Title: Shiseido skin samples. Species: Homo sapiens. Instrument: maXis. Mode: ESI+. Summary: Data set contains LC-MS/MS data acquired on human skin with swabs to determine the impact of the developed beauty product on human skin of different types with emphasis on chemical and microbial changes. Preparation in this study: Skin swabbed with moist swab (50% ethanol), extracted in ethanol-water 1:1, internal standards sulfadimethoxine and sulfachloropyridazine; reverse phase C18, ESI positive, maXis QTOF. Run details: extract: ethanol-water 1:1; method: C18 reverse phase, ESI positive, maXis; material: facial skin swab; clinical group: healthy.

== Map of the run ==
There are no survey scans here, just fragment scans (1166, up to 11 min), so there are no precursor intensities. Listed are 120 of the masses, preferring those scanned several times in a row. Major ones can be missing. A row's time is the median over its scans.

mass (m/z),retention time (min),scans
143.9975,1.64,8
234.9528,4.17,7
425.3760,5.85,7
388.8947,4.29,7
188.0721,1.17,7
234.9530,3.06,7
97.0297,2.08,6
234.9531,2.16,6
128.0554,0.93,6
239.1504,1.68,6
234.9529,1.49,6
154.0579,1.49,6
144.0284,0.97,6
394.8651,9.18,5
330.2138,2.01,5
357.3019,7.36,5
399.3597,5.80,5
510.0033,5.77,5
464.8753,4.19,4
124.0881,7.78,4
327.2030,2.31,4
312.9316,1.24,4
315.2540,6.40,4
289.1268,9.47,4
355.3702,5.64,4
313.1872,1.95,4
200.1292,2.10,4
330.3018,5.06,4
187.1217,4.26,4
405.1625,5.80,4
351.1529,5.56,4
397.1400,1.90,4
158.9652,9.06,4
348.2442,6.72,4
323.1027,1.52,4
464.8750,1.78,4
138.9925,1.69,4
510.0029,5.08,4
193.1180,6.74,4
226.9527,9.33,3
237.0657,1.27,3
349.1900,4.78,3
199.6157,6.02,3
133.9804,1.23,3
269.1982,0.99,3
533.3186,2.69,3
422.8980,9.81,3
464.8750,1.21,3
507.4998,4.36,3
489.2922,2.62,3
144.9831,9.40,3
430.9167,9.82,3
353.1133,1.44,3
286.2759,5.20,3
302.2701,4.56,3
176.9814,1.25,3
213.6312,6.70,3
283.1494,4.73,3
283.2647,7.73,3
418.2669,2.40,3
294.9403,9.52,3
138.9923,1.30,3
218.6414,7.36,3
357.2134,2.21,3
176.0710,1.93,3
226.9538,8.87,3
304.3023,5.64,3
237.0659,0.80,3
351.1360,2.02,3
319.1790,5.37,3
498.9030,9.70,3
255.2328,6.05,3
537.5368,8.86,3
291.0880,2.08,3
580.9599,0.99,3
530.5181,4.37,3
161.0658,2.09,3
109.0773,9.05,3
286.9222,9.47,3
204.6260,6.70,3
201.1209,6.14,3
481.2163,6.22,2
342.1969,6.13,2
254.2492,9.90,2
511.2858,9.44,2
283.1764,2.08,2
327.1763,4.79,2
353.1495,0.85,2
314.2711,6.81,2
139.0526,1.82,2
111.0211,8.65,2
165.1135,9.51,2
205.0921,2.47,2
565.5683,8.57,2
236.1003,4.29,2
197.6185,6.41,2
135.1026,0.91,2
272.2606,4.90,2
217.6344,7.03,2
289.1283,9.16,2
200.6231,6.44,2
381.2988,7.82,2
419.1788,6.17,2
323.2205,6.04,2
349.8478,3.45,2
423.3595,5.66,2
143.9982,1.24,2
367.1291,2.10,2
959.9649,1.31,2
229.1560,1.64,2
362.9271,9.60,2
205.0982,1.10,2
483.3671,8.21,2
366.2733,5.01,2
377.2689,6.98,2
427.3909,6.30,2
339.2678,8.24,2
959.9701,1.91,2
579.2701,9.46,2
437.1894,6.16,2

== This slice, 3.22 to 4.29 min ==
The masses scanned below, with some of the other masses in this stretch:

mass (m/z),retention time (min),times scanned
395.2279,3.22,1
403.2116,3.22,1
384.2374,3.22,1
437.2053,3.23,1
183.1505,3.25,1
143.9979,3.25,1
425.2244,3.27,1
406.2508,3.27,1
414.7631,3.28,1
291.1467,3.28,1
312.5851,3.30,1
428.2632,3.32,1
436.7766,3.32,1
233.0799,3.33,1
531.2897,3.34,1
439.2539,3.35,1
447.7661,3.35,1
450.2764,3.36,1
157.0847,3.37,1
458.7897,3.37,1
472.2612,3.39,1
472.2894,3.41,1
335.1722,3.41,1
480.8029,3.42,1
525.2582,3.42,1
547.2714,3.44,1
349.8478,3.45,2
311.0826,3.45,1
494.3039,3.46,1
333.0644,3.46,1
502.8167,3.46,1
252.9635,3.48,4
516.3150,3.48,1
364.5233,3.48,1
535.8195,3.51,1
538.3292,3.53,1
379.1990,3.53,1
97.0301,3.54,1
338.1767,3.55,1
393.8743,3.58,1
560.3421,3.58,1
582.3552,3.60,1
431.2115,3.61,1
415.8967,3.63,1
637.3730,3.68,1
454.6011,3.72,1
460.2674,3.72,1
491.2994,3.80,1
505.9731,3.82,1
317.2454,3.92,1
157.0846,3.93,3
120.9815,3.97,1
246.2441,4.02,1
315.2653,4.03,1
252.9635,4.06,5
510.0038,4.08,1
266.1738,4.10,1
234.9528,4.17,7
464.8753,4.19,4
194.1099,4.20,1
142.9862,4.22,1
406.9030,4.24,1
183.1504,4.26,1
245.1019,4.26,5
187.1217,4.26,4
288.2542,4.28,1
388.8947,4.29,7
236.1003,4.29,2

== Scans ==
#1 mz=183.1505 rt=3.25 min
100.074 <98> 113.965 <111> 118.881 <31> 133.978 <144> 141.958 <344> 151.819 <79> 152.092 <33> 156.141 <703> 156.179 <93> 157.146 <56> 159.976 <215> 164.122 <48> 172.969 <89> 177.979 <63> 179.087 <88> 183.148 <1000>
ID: The ion is C10H19N2O+. This scan alone may not settle the call.

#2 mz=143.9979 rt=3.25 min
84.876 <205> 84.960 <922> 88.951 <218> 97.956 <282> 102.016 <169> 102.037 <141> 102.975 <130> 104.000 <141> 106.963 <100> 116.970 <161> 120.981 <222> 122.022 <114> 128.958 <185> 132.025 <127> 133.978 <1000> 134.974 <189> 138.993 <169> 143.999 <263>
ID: Reads as inorganic or metal-containing ion. This scan alone may not settle the call.

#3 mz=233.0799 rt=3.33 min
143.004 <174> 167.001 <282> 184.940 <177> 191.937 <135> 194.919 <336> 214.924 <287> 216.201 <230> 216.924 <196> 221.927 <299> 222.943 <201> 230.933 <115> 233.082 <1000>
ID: Tentative composition C11H14NaO4+. This ion alone may not settle the call. Some main peaks are unassigned, so the spectrum may be mixed.

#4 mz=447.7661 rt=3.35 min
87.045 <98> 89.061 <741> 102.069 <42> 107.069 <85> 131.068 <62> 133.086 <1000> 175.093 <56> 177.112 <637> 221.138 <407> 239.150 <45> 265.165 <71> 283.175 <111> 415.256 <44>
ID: Low-mass fragments fit 107.069 C4H11O3+, 89.061 C4H9O2+, 87.045 C4H7O2+. Commonly read as 89.061 (polyethylene glycol unit), though other structures fit.

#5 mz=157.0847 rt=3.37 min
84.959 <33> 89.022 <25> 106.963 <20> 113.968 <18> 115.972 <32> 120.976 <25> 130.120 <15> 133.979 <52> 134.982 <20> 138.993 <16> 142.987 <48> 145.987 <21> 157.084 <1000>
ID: Reads as inorganic or metal-containing ion. This scan alone may not settle the call.

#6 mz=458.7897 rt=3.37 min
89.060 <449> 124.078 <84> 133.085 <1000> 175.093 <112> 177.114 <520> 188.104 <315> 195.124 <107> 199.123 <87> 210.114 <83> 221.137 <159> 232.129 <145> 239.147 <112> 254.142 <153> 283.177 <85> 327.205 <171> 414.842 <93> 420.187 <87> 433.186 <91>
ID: Low-mass fragments fit 89.060 C4H9O2+. Commonly read as 89.060 (polyethylene glycol unit), though other structures fit.

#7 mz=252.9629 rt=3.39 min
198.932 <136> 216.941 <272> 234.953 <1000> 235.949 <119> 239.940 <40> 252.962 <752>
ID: Reads as inorganic or metal-containing ion.

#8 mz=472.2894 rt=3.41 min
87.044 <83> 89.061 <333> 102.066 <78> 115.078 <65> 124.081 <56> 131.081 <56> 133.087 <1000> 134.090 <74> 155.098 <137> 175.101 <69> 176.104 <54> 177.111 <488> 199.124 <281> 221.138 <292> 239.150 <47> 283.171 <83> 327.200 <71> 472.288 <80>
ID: Low-mass fragments fit 89.061 C4H9O2+, 87.044 C4H7O2+. Commonly read as 89.061 (polyethylene glycol unit), though other structures fit.

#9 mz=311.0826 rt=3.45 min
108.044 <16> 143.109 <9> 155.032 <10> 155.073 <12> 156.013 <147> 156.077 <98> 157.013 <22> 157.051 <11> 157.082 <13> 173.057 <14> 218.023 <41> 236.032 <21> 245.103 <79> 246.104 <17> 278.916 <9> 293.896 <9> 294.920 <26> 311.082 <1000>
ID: [M+H]+ of C12H14N4O4S. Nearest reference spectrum Sulfadimethoxine, COc1cc(NS(=O)(=O)c2ccc(N)cc2)nc(OC)n1; the fit is partial, so an isomer is as likely.
Peaks: 108.044 C6H6NO+ | 156.013 C6H6NO2S+ | 156.077 C6H10N3O2+ | 218.023 C6H8N3O4S+ (loss of C6H7N) | 245.103 C12H13N4O2+ (loss of H2O2S) | 311.082 C12H15N4O4S+ (precursor)

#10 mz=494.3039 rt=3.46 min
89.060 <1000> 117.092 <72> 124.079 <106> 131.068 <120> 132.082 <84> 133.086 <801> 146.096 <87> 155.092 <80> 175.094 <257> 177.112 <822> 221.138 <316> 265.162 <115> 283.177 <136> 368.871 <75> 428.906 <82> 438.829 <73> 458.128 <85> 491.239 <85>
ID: Low-mass fragments fit 89.060 C4H9O2+. Commonly read as 89.060 (polyethylene glycol unit), though other structures fit.

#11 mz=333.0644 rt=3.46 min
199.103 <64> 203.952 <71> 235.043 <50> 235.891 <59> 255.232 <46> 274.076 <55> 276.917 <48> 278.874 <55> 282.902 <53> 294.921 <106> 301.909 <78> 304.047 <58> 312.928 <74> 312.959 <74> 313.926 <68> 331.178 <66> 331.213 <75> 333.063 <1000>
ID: Appears at about the same time as scan 9, and together they fit one molecule, C12H14N4O4S, as [M+H]+ there and [M+Na]+ here. The ion is then C12H14N4NaO4S+.

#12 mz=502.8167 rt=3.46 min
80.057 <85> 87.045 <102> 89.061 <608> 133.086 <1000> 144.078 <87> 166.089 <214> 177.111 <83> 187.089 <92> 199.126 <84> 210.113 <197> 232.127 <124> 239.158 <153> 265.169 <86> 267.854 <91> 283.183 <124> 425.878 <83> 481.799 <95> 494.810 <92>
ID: Low-mass fragments fit 89.061 C4H9O2+, 87.045 C4H7O2+. Commonly read as 89.061 (polyethylene glycol unit), though other structures fit.

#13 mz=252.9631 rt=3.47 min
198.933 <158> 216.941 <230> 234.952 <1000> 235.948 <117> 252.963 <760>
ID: Reads as inorganic or metal-containing ion.

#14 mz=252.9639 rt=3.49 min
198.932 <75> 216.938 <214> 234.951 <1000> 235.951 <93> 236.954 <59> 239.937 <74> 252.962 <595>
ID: Reads as inorganic or metal-containing ion.

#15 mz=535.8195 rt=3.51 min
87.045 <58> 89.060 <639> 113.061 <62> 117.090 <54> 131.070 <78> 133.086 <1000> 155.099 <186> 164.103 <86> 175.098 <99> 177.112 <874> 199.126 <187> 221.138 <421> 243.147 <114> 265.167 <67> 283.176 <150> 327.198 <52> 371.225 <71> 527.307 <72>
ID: Low-mass fragments fit 89.060 C4H9O2+, 87.045 C4H7O2+. Commonly read as 89.060 (polyethylene glycol unit), though other structures fit.

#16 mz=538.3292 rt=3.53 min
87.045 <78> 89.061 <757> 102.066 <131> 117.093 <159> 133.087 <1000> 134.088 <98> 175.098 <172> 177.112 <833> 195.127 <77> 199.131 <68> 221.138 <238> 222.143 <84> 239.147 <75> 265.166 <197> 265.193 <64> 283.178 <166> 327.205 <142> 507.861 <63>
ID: Low-mass fragments fit 89.061 C4H9O2+, 87.045 C4H7O2+. Commonly read as 89.061 (polyethylene glycol unit), though other structures fit.

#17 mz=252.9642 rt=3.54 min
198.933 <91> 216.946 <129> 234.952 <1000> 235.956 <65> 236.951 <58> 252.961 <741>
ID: Reads as inorganic or metal-containing ion.

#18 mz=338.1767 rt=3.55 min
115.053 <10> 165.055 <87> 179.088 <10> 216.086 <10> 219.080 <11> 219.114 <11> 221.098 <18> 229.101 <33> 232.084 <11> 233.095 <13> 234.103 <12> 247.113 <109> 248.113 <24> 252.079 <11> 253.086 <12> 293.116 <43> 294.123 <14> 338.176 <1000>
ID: C21H23NO3, [M+H]+: Olopatadine or an isomer (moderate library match). CN(C)CCC=C1c2ccccc2COc2ccc(CC(=O)O)cc21.
Peaks: 115.053 C9H7+ | 165.055 C9H9O3+ | 179.088 C14H11+ | 219.080 C16H11O+ | 221.098 C16H13O+ | 229.101 C18H13+ | 233.095 C17H13O+ | 247.113 C18H15O+ (loss of C3H9NO2) | 253.086 C16H13O3+ (loss of C5H11N) | 293.116 C19H17O3+ (loss of C2H7N) | 338.176 C21H24NO3+ (precursor)

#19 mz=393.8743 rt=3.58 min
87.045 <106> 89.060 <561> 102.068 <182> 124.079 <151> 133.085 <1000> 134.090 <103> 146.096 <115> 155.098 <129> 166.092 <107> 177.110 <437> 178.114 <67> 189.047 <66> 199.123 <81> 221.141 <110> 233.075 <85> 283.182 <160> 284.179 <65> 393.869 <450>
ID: Low-mass fragments fit 89.060 C4H9O2+, 87.045 C4H7O2+. Commonly read as 89.060 (polyethylene glycol unit), though other structures fit.

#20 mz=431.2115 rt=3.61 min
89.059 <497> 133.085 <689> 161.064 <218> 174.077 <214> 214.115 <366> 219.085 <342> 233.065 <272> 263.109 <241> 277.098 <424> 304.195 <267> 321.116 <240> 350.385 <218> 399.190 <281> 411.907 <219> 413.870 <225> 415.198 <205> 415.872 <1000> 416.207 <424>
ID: Low-mass fragments fit 89.059 C4H9O2+. Commonly read as 89.059 (polyethylene glycol unit), though other structures fit.

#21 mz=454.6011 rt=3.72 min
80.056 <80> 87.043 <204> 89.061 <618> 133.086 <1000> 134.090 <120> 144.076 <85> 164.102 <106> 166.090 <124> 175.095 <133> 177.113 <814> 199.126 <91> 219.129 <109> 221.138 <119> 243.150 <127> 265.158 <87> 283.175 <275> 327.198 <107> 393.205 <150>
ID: Low-mass fragments fit 89.061 C4H9O2+, 87.043 C4H7O2+. Commonly read as 89.061 (polyethylene glycol unit), though other structures fit.

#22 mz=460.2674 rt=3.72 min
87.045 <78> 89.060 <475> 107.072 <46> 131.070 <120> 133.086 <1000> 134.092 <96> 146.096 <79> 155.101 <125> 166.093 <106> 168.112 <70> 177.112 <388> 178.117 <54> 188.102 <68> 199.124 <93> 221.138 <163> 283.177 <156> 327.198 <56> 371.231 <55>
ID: Low-mass fragments fit 89.060 C4H9O2+, 87.045 C4H7O2+. Commonly read as 89.060 (polyethylene glycol unit), though other structures fit.

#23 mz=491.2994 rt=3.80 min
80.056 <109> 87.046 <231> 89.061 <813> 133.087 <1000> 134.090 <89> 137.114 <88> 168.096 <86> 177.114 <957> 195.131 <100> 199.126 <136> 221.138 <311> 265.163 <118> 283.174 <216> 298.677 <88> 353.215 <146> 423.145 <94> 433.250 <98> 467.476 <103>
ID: Low-mass fragments fit 89.061 C4H9O2+, 87.046 C4H7O2+. Commonly read as 89.061 (polyethylene glycol unit), though other structures fit.

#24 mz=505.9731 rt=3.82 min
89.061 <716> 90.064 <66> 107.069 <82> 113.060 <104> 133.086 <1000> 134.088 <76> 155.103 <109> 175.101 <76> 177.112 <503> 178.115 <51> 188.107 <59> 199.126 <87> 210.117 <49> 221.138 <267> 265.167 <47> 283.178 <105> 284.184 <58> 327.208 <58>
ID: Low-mass fragments fit 107.069 C4H11O3+, 89.061 C4H9O2+. Commonly read as 89.061 (polyethylene glycol unit), though other structures fit.

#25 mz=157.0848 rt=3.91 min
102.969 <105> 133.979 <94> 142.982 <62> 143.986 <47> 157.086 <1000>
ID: Tentative composition C6H14NaO3+. This scan alone may not settle the call.

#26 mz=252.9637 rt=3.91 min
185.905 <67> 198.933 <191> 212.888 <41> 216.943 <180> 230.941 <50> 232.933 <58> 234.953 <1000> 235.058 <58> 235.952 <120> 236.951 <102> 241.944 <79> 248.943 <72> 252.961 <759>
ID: Reads as inorganic or metal-containing ion.

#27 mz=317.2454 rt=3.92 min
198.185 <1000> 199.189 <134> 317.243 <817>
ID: Tentative composition C16H33N2O4+. This scan alone may not settle the call.
Peaks: 198.185 C12H24NO+ | 317.243 C16H33N2O4+ (precursor)

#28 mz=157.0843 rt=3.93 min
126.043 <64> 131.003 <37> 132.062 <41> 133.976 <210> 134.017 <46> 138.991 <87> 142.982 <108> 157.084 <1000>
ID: Tentative composition C6H14NaO3+. This scan alone may not settle the call.

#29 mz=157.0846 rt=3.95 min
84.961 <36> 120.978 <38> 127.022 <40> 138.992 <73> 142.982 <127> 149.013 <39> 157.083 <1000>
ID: Tentative composition C6H14NaO3+. This scan alone may not settle the call.

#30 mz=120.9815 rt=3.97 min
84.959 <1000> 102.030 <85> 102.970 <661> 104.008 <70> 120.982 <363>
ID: Reads as inorganic or metal-containing ion. This scan alone may not settle the call.

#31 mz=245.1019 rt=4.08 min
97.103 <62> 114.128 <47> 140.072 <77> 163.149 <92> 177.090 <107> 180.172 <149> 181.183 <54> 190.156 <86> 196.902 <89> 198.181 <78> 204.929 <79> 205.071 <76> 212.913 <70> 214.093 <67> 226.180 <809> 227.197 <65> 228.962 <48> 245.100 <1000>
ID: Low-mass fragments fit 97.103 C7H13+.

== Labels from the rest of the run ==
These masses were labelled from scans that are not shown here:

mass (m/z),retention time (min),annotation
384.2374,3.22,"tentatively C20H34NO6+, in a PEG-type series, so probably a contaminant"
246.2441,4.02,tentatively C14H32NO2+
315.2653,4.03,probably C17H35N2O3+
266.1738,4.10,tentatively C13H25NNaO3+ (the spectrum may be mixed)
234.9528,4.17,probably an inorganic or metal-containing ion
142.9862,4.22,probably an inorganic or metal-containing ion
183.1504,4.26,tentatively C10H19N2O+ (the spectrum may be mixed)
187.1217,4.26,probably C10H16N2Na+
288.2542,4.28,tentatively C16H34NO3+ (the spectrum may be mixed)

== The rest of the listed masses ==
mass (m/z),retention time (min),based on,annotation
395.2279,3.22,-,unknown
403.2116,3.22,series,"probably a PEG-type polymer or detergent, in a series 44.026 Da apart in neutral mass"
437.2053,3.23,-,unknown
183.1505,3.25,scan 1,probably C10H19N2O+
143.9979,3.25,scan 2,probably an inorganic or metal-containing ion
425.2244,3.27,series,"probably a PEG-type polymer or detergent, in a series 44.026 Da apart in neutral mass"
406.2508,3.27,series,"probably a PEG-type polymer or detergent, in a series 44.026 Da apart in neutral mass"
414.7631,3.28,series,"probably a PEG-type polymer or detergent, in a series 44.026 Da apart in neutral mass"
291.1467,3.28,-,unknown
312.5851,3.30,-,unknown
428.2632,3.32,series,"probably a PEG-type polymer or detergent, in a series 44.026 Da apart in neutral mass"
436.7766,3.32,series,"probably a PEG-type polymer or detergent, in a series 44.026 Da apart in neutral mass"
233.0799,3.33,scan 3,tentatively C11H14NaO4+ (the spectrum may be mixed)
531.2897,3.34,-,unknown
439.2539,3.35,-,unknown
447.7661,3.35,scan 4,unknown
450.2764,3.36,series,"probably a PEG-type polymer or detergent, in a series 44.026 Da apart in neutral mass"
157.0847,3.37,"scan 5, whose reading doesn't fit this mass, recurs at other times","unknown (perhaps background, or a peak's tail)"
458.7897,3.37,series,"probably a PEG-type polymer or detergent, in a series 44.026 Da apart in neutral mass"
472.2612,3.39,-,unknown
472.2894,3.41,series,"probably a PEG-type polymer or detergent, in a series 44.026 Da apart in neutral mass"
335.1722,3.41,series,"probably a PEG-type polymer or detergent, in a series 44.026 Da apart in neutral mass"
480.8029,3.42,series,"probably a PEG-type polymer or detergent, in a series 44.026 Da apart in neutral mass"
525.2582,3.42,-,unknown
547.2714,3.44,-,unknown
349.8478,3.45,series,"probably a PEG-type polymer or detergent, in a series 44.026 Da apart in neutral mass"
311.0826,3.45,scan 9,"tentatively Sulfadimethoxine or an isomer, C12H14N4O4S [M+H]+, often an added standard"
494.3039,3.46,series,"probably a PEG-type polymer or detergent, in a series 44.026 Da apart in neutral mass"
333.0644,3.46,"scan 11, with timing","probably [M+Na]+ of the molecule that gives 311.0826 (tentatively Sulfadimethoxine or an isomer), often an added standard"
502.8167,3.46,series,"probably a PEG-type polymer or detergent, in a series 44.026 Da apart in neutral mass"
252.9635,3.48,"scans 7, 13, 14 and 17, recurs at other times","probably an inorganic or metal-containing ion (perhaps background, or a peak's tail)"
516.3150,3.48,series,"probably a PEG-type polymer or detergent, in a series 44.026 Da apart in neutral mass"
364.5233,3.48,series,"probably a PEG-type polymer or detergent, in a series 44.026 Da apart in neutral mass"
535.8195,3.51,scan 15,unknown
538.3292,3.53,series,"probably a PEG-type polymer or detergent, in a series 44.026 Da apart in neutral mass"
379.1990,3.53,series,"probably a PEG-type polymer or detergent, in a series 44.026 Da apart in neutral mass"
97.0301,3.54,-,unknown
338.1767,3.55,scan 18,"tentatively Olopatadine or an isomer, C21H23NO3 [M+H]+"
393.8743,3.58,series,"probably a PEG-type polymer or detergent, in a series 44.026 Da apart in neutral mass"
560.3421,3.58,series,"probably a PEG-type polymer or detergent, in a series 44.026 Da apart in neutral mass"
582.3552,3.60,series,"probably a PEG-type polymer or detergent, in a series 44.026 Da apart in neutral mass"
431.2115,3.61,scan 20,unknown
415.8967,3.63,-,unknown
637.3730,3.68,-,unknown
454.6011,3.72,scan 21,unknown
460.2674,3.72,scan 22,unknown
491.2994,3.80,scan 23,unknown
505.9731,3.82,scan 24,unknown
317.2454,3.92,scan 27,tentatively C16H33N2O4+
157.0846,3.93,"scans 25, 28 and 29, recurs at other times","tentatively C6H14NaO3+ (perhaps background, or a peak's tail)"
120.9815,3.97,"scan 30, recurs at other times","probably an inorganic or metal-containing ion (perhaps background, or a peak's tail)"
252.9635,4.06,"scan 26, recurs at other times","probably an inorganic or metal-containing ion (perhaps background, or a peak's tail)"
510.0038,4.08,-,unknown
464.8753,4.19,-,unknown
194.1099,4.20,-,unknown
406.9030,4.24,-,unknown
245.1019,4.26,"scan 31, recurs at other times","unknown (perhaps background, or a peak's tail)"
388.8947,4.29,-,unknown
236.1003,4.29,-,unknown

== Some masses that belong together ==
- At 3.45 min, 2 masses probably come from one molecule, tentatively Sulfadimethoxine or an isomer (C12H14N4O4S), often an added standard: 311.0826 [M+H]+ and 333.0644 [M+Na]+.